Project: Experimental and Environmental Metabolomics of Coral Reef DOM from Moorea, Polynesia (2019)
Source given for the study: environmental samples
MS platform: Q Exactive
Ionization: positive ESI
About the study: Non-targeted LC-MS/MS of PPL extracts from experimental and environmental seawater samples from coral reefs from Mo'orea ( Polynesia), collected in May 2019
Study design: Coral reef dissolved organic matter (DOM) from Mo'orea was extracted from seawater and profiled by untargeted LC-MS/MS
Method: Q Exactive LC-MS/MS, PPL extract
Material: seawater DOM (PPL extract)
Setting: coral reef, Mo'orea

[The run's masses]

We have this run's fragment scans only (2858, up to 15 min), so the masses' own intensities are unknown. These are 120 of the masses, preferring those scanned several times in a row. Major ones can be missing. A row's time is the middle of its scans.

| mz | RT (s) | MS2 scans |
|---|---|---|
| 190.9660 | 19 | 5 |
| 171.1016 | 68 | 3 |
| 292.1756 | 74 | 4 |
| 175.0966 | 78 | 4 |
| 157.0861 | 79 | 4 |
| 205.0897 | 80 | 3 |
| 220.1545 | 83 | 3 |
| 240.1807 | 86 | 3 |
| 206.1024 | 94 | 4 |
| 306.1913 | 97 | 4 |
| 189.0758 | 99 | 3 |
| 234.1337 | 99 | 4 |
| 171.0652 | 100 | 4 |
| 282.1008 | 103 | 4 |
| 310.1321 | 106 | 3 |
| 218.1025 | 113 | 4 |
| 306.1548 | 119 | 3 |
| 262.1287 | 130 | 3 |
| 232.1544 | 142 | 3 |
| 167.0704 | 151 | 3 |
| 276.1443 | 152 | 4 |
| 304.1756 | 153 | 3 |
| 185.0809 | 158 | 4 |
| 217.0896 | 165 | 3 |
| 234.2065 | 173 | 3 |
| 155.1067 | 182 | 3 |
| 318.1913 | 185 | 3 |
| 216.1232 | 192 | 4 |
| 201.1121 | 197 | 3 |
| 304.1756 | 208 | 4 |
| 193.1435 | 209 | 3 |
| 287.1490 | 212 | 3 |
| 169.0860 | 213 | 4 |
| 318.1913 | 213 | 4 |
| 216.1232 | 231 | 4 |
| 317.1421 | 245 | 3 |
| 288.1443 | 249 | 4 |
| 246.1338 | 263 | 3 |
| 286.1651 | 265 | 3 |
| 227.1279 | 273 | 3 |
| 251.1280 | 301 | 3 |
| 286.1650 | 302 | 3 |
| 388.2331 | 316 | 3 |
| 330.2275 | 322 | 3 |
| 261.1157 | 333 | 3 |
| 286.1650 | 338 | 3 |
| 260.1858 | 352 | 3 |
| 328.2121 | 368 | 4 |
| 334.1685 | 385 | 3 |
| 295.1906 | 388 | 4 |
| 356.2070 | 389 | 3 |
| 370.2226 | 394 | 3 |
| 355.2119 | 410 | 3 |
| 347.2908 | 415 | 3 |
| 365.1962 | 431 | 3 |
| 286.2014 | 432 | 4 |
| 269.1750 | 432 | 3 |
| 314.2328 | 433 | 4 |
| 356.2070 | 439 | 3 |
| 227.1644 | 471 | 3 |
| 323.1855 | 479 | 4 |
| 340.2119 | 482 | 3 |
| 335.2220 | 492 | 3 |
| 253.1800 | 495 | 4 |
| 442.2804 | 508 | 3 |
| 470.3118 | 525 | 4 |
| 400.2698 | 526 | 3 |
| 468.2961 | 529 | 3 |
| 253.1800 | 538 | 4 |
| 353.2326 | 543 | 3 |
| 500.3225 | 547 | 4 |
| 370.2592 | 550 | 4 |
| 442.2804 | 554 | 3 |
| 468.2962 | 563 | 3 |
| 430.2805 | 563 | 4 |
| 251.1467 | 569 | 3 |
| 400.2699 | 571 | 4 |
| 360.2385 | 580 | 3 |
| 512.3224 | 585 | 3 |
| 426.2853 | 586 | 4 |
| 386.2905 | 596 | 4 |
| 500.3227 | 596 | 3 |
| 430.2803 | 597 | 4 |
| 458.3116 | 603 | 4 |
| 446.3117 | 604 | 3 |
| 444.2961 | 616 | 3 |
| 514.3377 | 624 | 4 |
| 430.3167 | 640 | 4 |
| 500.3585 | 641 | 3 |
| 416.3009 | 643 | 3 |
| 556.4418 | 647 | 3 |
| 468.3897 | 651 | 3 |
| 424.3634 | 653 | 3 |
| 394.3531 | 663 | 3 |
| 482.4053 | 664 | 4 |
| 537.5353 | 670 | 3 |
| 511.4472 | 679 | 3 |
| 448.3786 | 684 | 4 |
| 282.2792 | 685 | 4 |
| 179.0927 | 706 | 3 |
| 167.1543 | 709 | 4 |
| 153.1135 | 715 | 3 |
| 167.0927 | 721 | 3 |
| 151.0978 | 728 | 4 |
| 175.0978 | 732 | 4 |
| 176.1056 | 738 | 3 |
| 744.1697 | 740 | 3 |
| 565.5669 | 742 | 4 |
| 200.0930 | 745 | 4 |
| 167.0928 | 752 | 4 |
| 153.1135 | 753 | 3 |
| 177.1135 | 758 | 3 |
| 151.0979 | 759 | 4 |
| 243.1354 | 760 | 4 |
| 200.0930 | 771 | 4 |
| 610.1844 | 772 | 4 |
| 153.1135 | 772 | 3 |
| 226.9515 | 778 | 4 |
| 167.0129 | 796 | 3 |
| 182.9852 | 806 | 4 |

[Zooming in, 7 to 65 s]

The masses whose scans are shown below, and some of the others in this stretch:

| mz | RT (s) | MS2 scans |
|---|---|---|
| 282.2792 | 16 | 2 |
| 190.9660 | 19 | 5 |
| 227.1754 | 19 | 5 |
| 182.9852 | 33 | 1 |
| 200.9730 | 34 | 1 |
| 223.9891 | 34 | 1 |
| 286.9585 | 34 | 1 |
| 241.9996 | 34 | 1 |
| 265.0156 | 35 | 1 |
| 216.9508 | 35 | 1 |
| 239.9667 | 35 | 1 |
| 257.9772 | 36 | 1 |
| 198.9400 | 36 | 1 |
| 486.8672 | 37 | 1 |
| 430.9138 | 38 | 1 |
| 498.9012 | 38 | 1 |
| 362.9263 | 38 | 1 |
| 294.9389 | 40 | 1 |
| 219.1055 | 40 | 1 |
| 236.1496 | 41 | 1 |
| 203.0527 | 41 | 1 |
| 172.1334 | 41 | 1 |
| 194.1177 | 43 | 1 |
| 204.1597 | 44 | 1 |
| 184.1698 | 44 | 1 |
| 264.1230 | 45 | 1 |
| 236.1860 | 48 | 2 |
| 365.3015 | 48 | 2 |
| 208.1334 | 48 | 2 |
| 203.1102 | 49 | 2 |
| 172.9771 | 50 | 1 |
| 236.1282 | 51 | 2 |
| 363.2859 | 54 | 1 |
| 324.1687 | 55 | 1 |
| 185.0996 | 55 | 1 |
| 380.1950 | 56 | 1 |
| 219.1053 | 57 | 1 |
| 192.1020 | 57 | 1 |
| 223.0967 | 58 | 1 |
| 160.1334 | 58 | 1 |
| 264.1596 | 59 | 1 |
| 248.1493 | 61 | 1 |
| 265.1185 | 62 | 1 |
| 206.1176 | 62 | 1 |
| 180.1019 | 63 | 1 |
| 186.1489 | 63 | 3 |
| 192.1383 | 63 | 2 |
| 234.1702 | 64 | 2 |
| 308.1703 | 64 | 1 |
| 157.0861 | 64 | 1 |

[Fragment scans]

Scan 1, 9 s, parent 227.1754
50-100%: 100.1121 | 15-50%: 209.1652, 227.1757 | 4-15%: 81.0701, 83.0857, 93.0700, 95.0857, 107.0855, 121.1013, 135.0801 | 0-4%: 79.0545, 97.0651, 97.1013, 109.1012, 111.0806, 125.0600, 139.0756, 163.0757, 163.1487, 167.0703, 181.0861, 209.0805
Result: Composition C12H23N2O2+; not identified further. Confidence 1.00.
Peak formulas, by exact mass:
  81.0701: C6H9+
  83.0857: C6H11+
  93.0700: C7H9+
  95.0857: C7H11+
  100.1121: C6H14N+
  107.0855: C8H11+
  209.1652: C12H21N2O+ (H2O lost)
  227.1757: C12H23N2O2+ (precursor)

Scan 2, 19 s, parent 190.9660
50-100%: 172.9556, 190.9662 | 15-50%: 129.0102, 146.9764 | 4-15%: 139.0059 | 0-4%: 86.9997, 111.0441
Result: Ion C7H5Cl2O2+, likely [M+H]+ of C7H4Cl2O2; structure open. Confidence 1.00. Class: Benzene and substituted derivatives.
Peak formulas, by exact mass:
  146.9764: C6H5Cl2+ (CO2 lost)
  172.9556: C7H3Cl2O+ (H2O lost)
  190.9662: C7H5Cl2O2+ (precursor)
Chance of each structure for C7H4Cl2O2 [M+H]+:
  2,4-Dichlorobenzoic acid, O=C(O)c1ccc(Cl)cc1Cl: 0.30
  2,6-dichlorobenzoic acid, O=C(O)c1c(Cl)cccc1Cl: 0.10
  2,5-dichlorobenzoic acid, O=C(O)c1cc(Cl)ccc1Cl: 0.09
  3,4-dichlorobenzoic acid, O=C(O)c1ccc(Cl)c(Cl)c1: 0.05
  2,3-dichlorobenzoic acid, O=C(O)c1cccc(Cl)c1Cl: 0.05
  none of these: 0.41

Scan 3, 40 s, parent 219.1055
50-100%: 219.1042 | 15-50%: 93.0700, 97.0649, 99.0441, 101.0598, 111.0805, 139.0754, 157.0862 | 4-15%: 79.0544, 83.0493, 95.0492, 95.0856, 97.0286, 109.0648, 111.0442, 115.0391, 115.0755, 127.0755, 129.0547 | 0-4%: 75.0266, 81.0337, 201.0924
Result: Best ion formula, uncertain: C10H19O3S+. This spectrum alone may not be enough to confirm it. Confidence 0.70.
Peak formulas, by exact mass:
  75.0266: C3H7S+
  79.0544: C6H7+
  81.0337: C5H5O+
  83.0493: C5H7O+
  93.0700: C7H9+
  95.0492: C6H7O+
  95.0856: C7H11+
  97.0286: C5H5O2+
  97.0649: C6H9O+
  99.0441: C5H7O2+
  101.0598: C5H9O2+
  109.0648: C7H9O+
  111.0442: C6H7O2+
  111.0805: C7H11O+
  115.0391: C5H7O3+
  115.0755: C6H11O2+
  127.0755: C7H11O2+ (C3H8OS lost)
  129.0547: C6H9O3+ (C4H10S lost)
  157.0862: C8H13O3+ (C2H6S lost)
  219.1042: C10H19O3S+ (precursor)

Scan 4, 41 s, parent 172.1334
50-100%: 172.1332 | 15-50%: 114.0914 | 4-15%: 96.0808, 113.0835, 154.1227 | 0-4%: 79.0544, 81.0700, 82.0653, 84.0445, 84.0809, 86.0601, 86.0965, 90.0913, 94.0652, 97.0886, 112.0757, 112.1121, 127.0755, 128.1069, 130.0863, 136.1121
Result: Composition C9H18NO2+; not identified further. Confidence 0.99.
Peak formulas, by exact mass:
  79.0544: C6H7+
  81.0700: C6H9+ (C3H9NO2 lost)
  82.0653: C5H8N+ (C4H10O2 lost)
  84.0445: C4H6NO+ (C5H12O lost)
  90.0913: C4H12NO+ (C5H6O lost)
  94.0652: C6H8N+
  96.0808: C6H10N+ (C3H8O2 lost)
  112.0757: C6H10NO+ (C3H8O lost)
  112.1121: C7H14N+ (C2H4O2 lost)
  114.0914: C6H12NO+ (C3H6O lost)
  128.1069: C7H14NO+ (C2H4O lost)
  130.0863: C6H12NO2+ (C3H6 lost)
  136.1121: C9H14N+ (2 H2O lost)
  154.1227: C9H16NO+ (H2O lost)
  172.1332: C9H18NO2+ (precursor)

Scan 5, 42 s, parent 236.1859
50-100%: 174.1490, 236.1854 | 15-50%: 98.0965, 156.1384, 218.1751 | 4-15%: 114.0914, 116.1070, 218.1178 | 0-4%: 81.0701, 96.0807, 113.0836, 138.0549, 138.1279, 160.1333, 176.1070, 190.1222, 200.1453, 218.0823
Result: Ion C11H26NO4+, likely [M+H]+ of C11H25NO4; structure open. Confidence 0.98.
Peak formulas, by exact mass:
  98.0965: C6H12N+
  114.0914: C6H12NO+
  116.1070: C6H14NO+
  138.1279: C9H16N+
  156.1384: C9H18NO+
  174.1490: C9H20NO2+ (C2H6O2 lost)
  218.1751: C11H24NO3+ (H2O lost)
  236.1854: C11H26NO4+ (precursor)
Chance of each structure for C11H25NO4 [M+H]+:
  CC(O)CN(CC(C)O)CC(C)OCCO: 0.38
  none of these: 0.62

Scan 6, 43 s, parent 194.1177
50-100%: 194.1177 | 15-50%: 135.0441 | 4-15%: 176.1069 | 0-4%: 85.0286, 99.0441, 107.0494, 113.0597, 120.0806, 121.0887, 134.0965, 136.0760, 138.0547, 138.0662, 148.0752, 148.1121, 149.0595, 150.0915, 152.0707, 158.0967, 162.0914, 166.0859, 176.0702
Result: Ion C11H16NO2+, likely [M+H]+ of C11H15NO2; structure open. Confidence 0.82.
Peak formulas, by exact mass:
  107.0494: C7H7O+ (C4H9NO lost)
  113.0597: C6H9O2+ (C5H7N lost)
  134.0965: C9H12N+ (C2H4O2 lost)
  135.0441: C8H7O2+ (C3H9N lost)
  136.0760: C8H10NO+ (C3H6O lost)
  148.0752: C9H10NO+ (C2H6O lost)
  148.1121: C10H14N+ (CH2O2 lost)
  149.0595: C9H9O2+ (C2H7N lost)
  150.0915: C9H12NO+ (C2H4O lost)
  152.0707: C8H10NO2+ (C3H6 lost)
  162.0914: C10H12NO+ (CH4O lost)
  166.0859: C9H12NO2+ (C2H4 lost)
  176.1069: C11H14NO+ (H2O lost)
  194.1177: C11H16NO2+ (precursor)
Chance of each structure for C11H15NO2 [M+H]+:
  2-phenyl-2-(propylamino)acetic acid, CCCNC(C(=O)O)c1ccccc1: 0.13
  2-phenyl-2-(trimethylazaniumyl)acetate, C[N+](C)(C)C(C(=O)[O-])c1ccccc1: 0.07
  none of these: 0.80

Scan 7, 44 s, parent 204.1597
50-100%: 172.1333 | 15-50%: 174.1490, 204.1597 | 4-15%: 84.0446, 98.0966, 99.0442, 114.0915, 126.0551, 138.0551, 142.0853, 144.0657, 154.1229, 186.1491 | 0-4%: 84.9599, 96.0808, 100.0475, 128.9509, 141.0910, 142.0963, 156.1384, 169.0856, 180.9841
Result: Ion C10H22NO3+, likely [M+H]+ of C10H21NO3; structure open. Confidence 0.84.
Peak formulas, by exact mass:
  84.0446: C4H6NO+
  98.0966: C6H12N+
  99.0442: C5H7O2+
  114.0915: C6H12NO+ (C4H10O2 lost)
  154.1229: C9H16NO+
  172.1333: C9H18NO2+ (CH4O lost)
  174.1490: C9H20NO2+ (CH2O lost)
  186.1491: C10H20NO2+ (H2O lost)
  204.1597: C10H22NO3+ (precursor)

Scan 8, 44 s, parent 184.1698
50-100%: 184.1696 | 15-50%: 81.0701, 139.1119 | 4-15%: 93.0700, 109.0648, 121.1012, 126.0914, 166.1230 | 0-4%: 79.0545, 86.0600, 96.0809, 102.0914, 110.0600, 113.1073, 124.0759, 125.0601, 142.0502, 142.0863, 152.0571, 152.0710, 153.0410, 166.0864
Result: Ion C11H22NO+, likely [M+H]+ of C11H21NO; structure open. Confidence 0.76.
Peak formulas, by exact mass:
  79.0545: C6H7+
  81.0701: C6H9+
  86.0600: C4H8NO+ (C7H14 lost)
  93.0700: C7H9+
  96.0809: C6H10N+ (C5H12O lost)
  102.0914: C5H12NO+ (C6H10 lost)
  126.0914: C7H12NO+ (C4H10 lost)
  139.1119: C9H15O+ (C2H7N lost)
  184.1696: C11H22NO+ (precursor)

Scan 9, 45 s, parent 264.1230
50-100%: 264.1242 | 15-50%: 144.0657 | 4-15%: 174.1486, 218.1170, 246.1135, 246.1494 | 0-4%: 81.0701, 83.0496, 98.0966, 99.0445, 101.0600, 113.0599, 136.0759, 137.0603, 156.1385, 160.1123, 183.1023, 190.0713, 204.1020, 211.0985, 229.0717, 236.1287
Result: Composition C14H18NO4+; not identified further. Confidence 0.97.
Peak formulas, by exact mass:
  81.0701: C6H9+
  83.0496: C5H7O+
  98.0966: C6H12N+
  99.0445: C5H7O2+
  101.0600: C5H9O2+
  113.0599: C6H9O2+
  136.0759: C8H10NO+
  137.0603: C8H9O2+
  144.0657: C6H10NO3+
  160.1123: C11H14N+
  183.1023: C10H15O3+ (C4H3NO lost)
  204.1020: C12H14NO2+ (C2H4O2 lost)
  211.0985: C14H13NO+•
  218.1170: C13H16NO2+ (CH2O2 lost)
  236.1287: C13H18NO3+ (CO lost)
  246.1135: C14H16NO3+ (H2O lost)
  264.1242: C14H18NO4+ (precursor)

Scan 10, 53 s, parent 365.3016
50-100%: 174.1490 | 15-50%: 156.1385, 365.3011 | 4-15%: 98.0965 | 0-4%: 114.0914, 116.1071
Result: Ion C18H41N2O5+, likely [M+H]+ of C18H40N2O5; structure open. Confidence 0.99. Class: Organonitrogen compounds.
Peak formulas, by exact mass:
  98.0965: C6H12N+
  156.1385: C9H18NO+
  174.1490: C9H20NO2+
  365.3011: C18H41N2O5+ (precursor)
Chance of each structure for C18H40N2O5 [M+H]+:
  CC(O)CN(CC(C)O)CC(C)OC(C)CN(CC(C)O)CC(C)O: 0.42
  CC(O)CN(CC(C)O)C(C)COCC(C)N(CC(C)O)CC(C)O (in silico): 0.08
  none of these: 0.50

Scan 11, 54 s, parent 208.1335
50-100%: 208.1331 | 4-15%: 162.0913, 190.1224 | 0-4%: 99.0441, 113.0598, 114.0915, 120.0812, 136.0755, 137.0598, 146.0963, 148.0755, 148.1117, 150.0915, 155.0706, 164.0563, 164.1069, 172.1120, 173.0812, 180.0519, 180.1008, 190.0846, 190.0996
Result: Composition C12H18NO2+; not identified further. Confidence 1.00.
Peak formulas, by exact mass:
  99.0441: C5H7O2+
  113.0598: C6H9O2+ (C6H9N lost)
  136.0755: C8H10NO+ (C4H8O lost)
  137.0598: C8H9O2+ (C4H9N lost)
  146.0963: C10H12N+ (C2H6O2 lost)
  148.0755: C9H10NO+ (C3H8O lost)
  148.1117: C10H14N+ (C2H4O2 lost)
  150.0915: C9H12NO+ (C3H6O lost)
  162.0913: C10H12NO+ (C2H6O lost)
  164.1069: C10H14NO+ (C2H4O lost)
  172.1120: C12H14N+ (2 H2O lost)
  190.0996: C12H14O2+•
  190.1224: C12H16NO+ (H2O lost)
  208.1331: C12H18NO2+ (precursor)

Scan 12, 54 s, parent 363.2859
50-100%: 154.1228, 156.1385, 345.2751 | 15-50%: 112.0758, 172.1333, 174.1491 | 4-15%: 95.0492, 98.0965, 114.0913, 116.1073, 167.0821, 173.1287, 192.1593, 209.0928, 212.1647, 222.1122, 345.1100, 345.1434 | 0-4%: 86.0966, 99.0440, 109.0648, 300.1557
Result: Ion C18H39N2O5+, likely [M+H]+ of C18H38N2O5; structure open. Confidence 0.85.
Peak formulas, by exact mass:
  95.0492: C6H7O+
  98.0965: C6H12N+
  112.0758: C6H10NO+
  114.0913: C6H12NO+
  116.1073: C6H14NO+
  154.1228: C9H16NO+
  156.1385: C9H18NO+
  167.0821: C8H11N2O2+
  172.1333: C9H18NO2+
  173.1287: C8H17N2O2+
  174.1491: C9H20NO2+
  192.1593: C9H22NO3+
  345.2751: C18H37N2O4+ (H2O lost)

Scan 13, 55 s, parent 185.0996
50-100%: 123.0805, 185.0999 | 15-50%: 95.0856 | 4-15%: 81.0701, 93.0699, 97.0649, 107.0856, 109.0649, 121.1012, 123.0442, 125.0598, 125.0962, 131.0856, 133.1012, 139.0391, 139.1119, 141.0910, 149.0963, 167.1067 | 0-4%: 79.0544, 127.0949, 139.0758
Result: Composition C10H17OS+; not identified further. Confidence 1.00.
Peak formulas, by exact mass:
  79.0544: C6H7+
  81.0701: C6H9+
  93.0699: C7H9+ (C3H8OS lost)
  95.0856: C7H11+ (C3H6OS lost)
  97.0649: C6H9O+ (C4H8S lost)
  107.0856: C8H11+ (C2H6OS lost)
  109.0649: C7H9O+ (C3H8S lost)
  125.0962: C8H13O+ (C2H4S lost)
  131.0856: C10H11+
  139.1119: C9H15O+ (CH2S lost)
  185.0999: C10H17OS+ (precursor)

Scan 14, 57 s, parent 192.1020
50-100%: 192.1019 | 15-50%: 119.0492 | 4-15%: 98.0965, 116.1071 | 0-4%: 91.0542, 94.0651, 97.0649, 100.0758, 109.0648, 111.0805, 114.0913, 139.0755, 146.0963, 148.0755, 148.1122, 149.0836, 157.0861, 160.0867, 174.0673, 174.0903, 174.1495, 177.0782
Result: Composition C11H14NO2+; not identified further. Confidence 0.90.
Peak formulas, by exact mass:
  97.0649: C6H9O+ (C5H5NO lost)
  100.0758: C5H10NO+ (C6H4O lost)
  109.0648: C7H9O+ (C4H5NO lost)
  111.0805: C7H11O+ (C4H3NO lost)
  119.0492: C8H7O+ (C3H7NO lost)
  146.0963: C10H12N+ (CH2O2 lost)
  148.1122: C10H14N+ (CO2 lost)
  192.1019: C11H14NO2+ (precursor)

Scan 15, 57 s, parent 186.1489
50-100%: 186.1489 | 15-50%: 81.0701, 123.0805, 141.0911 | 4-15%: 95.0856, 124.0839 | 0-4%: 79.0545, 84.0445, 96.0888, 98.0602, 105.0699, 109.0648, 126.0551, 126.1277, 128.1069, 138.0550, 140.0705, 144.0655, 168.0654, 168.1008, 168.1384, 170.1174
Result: Composition C10H20NO2+; not identified further. Confidence 1.00.
Peak formulas, by exact mass:
  79.0545: C6H7+
  81.0701: C6H9+
  95.0856: C7H11+ (C3H9NO2 lost)
  98.0602: C5H8NO+ (C5H12O lost)
  105.0699: C8H9+
  126.1277: C8H16N+ (C2H4O2 lost)
  128.1069: C7H14NO+ (C3H6O lost)
  141.0911: C8H13O2+ (C2H7N lost)
  168.1384: C10H18NO+ (H2O lost)
  170.1174: C9H16NO2+ (CH4 lost)
  186.1489: C10H20NO2+ (precursor)

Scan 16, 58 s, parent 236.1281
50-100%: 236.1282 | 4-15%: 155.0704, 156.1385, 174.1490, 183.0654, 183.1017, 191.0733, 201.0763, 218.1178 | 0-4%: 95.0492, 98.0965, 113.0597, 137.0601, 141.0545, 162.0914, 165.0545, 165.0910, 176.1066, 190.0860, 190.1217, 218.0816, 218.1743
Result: Composition C13H18NO3+; not identified further. Confidence 0.97.
Peak formulas, by exact mass:
  95.0492: C6H7O+
  98.0965: C6H12N+
  113.0597: C6H9O2+
  137.0601: C8H9O2+ (C5H9NO lost)
  141.0545: C7H9O3+ (C6H9N lost)
  155.0704: C8H11O3+ (C5H7N lost)
  162.0914: C10H12NO+ (C3H6O2 lost)
  165.0545: C9H9O3+ (C4H9N lost)
  176.1066: C11H14NO+ (C2H4O2 lost)
  183.1017: C10H15O3+ (C3H3N lost)
  190.0860: C11H12NO2+ (C2H6O lost)
  218.1178: C13H16NO2+ (H2O lost)
  236.1282: C13H18NO3+ (precursor)

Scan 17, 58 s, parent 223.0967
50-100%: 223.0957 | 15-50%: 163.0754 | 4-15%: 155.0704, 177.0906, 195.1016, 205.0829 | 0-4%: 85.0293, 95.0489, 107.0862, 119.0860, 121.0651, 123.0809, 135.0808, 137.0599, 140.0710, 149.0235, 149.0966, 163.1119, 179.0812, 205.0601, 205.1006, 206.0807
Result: Composition C12H15O4+; not identified further. Confidence 1.00.
Peak formulas, by exact mass:
  95.0489: C6H7O+
  137.0599: C8H9O2+ (C4H6O2 lost)
  149.0235: C8H5O3+ (C4H10O lost)
  155.0704: C8H11O3+ (C4H4O lost)
  163.0754: C10H11O2+ (C2H4O2 lost)
  177.0906: C11H13O2+ (CH2O2 lost)
  195.1016: C11H15O3+ (CO lost)
  223.0957: C12H15O4+ (precursor)

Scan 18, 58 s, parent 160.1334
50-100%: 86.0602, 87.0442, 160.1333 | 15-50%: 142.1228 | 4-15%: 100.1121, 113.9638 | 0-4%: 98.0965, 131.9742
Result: Composition C8H18NO2+; not identified further. Confidence 1.00.
Peak formulas, by exact mass:
  86.0602: C4H8NO+ (C4H10O lost)
  87.0442: C4H7O2+ (C4H11N lost)
  100.1121: C6H14N+ (C2H4O2 lost)
  142.1228: C8H16NO+ (H2O lost)
  160.1333: C8H18NO2+ (precursor)

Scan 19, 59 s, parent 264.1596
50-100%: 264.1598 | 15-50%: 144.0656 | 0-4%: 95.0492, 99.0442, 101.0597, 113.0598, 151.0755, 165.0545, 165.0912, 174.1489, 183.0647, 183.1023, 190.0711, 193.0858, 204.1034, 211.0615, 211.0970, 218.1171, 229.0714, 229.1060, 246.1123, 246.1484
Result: Composition C15H22NO3+; not identified further. Confidence 0.91.
Peak formulas, by exact mass:
  95.0492: C6H7O+
  99.0442: C5H7O2+
  101.0597: C5H9O2+
  113.0598: C6H9O2+
  144.0656: C6H10NO3+
  151.0755: C9H11O2+
  165.0545: C9H9O3+ (C6H13N lost)
  183.1023: C10H15O3+ (C5H7N lost)
  193.0858: C11H13O3+ (C4H9N lost)
  218.1171: C13H16NO2+ (C2H6O lost)
  246.1484: C15H20NO2+ (H2O lost)
  264.1598: C15H22NO3+ (precursor)

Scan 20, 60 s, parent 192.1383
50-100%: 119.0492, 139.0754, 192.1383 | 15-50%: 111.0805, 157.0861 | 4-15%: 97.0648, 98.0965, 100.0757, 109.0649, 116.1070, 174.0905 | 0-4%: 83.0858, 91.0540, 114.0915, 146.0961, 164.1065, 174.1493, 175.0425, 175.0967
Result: Composition C12H18NO+; not identified further. Confidence 1.00. Class: Benzene and substituted derivatives.
Peak formulas, by exact mass:
  97.0648: C6H9O+ (C6H9N lost)
  98.0965: C6H12N+ (C6H6O lost)
  100.0757: C5H10NO+ (C7H8 lost)
  109.0649: C7H9O+ (C5H9N lost)
  111.0805: C7H11O+ (C5H7N lost)
  116.1070: C6H14NO+ (C6H4 lost)
  119.0492: C8H7O+ (C4H11N lost)
  192.1383: C12H18NO+ (precursor)

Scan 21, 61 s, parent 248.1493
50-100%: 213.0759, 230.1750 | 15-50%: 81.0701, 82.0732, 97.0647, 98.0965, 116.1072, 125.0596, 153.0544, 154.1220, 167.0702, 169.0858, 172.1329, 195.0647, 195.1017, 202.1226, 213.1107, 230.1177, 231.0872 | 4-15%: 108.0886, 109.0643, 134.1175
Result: Best ion formula, uncertain: C11H22NO5+. Confidence 0.54.
Peak formulas, by exact mass:
  81.0701: C6H9+
  97.0647: C6H9O+
  98.0965: C6H12N+
  109.0643: C7H9O+
  116.1072: C6H14NO+
  134.1175: C6H16NO2+
  153.0544: C8H9O3+
  154.1220: C9H16NO+ (C2H6O4 lost)
  167.0702: C9H11O3+
  169.0858: C9H13O3+
  172.1329: C9H18NO2+ (C2H4O3 lost)
  195.1017: C11H15O3+ (2 H2O + NH3 lost)

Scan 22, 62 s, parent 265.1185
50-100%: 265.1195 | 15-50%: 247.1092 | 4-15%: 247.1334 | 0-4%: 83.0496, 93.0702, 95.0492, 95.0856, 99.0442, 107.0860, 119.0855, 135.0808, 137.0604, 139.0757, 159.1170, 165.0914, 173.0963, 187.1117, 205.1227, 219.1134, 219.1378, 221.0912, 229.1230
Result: Ion C13H17N2O4+, likely [M+H]+ of C13H16N2O4; structure open.

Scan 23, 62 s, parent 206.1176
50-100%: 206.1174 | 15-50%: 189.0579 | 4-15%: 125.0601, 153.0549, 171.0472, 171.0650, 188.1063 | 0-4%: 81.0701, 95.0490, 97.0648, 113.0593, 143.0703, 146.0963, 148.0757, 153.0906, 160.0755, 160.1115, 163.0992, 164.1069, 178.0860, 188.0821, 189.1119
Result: Best ion formula, uncertain: C12H16NO2+.

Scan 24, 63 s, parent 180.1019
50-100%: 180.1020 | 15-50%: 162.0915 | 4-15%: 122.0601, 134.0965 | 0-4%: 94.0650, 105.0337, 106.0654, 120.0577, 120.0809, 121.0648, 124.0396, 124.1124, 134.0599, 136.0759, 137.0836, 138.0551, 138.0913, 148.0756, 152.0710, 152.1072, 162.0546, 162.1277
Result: Ion C10H14NO2+, likely [M+H]+ of C10H13NO2; structure open. Confidence 0.89.
Peak formulas, by exact mass:
  105.0337: C7H5O+ (C3H9NO lost)
  106.0654: C7H8N+ (C3H6O2 lost)
  120.0809: C8H10N+ (C2H4O2 lost)
  121.0648: C8H9O+ (C2H5NO lost)
  122.0601: C7H8NO+ (C3H6O lost)
  124.0396: C6H6NO2+ (C4H8 lost)
  124.1124: C8H14N+ (C2O2 lost)
  134.0599: C8H8NO+ (C2H6O lost)
  134.0965: C9H12N+ (CH2O2 lost)
  136.0759: C8H10NO+ (C2H4O lost)
  138.0913: C8H12NO+ (C2H2O lost)
  148.0756: C9H10NO+ (CH4O lost)
  152.0710: C8H10NO2+ (C2H4 lost)
  152.1072: C9H14NO+ (CO lost)
  162.0915: C10H12NO+ (H2O lost)
  180.1020: C10H14NO2+ (precursor)
Chance of each structure for C10H13NO2 [M+H]+:
  fusaric acid, CCCCc1ccc(C(=O)O)nc1: 0.10
  3-(5-ethyl-2-pyridinyl)propanoic acid, CCc1ccc(CCC(=O)O)nc1: 0.04
  none of these: 0.86

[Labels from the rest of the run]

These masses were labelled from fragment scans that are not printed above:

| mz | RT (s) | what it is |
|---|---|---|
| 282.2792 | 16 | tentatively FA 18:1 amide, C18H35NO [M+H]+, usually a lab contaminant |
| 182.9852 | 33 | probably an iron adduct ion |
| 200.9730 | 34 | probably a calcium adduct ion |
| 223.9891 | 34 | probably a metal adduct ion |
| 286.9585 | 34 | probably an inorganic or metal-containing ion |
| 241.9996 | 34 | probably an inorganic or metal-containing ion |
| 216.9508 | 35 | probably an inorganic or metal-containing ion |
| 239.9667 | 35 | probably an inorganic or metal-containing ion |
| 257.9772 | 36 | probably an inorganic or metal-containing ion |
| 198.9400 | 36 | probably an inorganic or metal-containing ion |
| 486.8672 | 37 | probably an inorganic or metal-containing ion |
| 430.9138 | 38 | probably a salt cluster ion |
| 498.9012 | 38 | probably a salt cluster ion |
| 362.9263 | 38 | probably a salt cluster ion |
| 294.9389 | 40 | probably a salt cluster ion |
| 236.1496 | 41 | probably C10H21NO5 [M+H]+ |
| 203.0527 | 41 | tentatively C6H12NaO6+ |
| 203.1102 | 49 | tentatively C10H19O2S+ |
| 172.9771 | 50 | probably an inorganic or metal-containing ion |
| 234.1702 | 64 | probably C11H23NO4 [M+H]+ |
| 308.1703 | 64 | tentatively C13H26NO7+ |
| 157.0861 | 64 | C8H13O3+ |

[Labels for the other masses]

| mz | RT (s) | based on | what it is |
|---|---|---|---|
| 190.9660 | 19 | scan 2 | probably C7H4Cl2O2 [M+H]+ |
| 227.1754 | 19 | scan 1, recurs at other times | C12H23N2O2+ (perhaps background, or a peak's tail) |
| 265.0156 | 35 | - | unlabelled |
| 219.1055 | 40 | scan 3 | tentatively C10H19O3S+ |
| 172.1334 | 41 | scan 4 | C9H18NO2+ |
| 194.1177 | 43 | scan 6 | probably C11H15NO2 [M+H]+ |
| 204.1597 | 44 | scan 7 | probably C10H21NO3 [M+H]+ |
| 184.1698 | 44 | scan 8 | probably C11H21NO [M+H]+ |
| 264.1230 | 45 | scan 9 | C14H18NO4+ |
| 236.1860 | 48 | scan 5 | probably C11H25NO4 [M+H]+ |
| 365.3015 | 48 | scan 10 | probably C18H40N2O5 [M+H]+ |
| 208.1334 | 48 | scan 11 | C12H18NO2+ |
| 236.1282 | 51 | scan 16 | C13H18NO3+ |
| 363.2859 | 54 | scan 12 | probably C18H38N2O5 [M+H]+ |
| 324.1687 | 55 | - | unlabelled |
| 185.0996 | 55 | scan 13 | C10H17OS+ |
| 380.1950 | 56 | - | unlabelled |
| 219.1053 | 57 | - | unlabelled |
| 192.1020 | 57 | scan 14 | C11H14NO2+ |
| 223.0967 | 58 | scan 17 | C12H15O4+ |
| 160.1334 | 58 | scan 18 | C8H18NO2+ |
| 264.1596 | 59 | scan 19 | C15H22NO3+ |
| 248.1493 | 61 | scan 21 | tentatively C11H22NO5+ |
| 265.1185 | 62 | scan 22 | probably C13H16N2O4 [M+H]+ |
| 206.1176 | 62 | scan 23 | tentatively C12H16NO2+ |
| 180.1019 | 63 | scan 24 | probably C10H13NO2 [M+H]+ |
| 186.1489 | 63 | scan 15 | C10H20NO2+ |
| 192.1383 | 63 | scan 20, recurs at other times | C12H18NO+ (perhaps background, or a peak's tail) |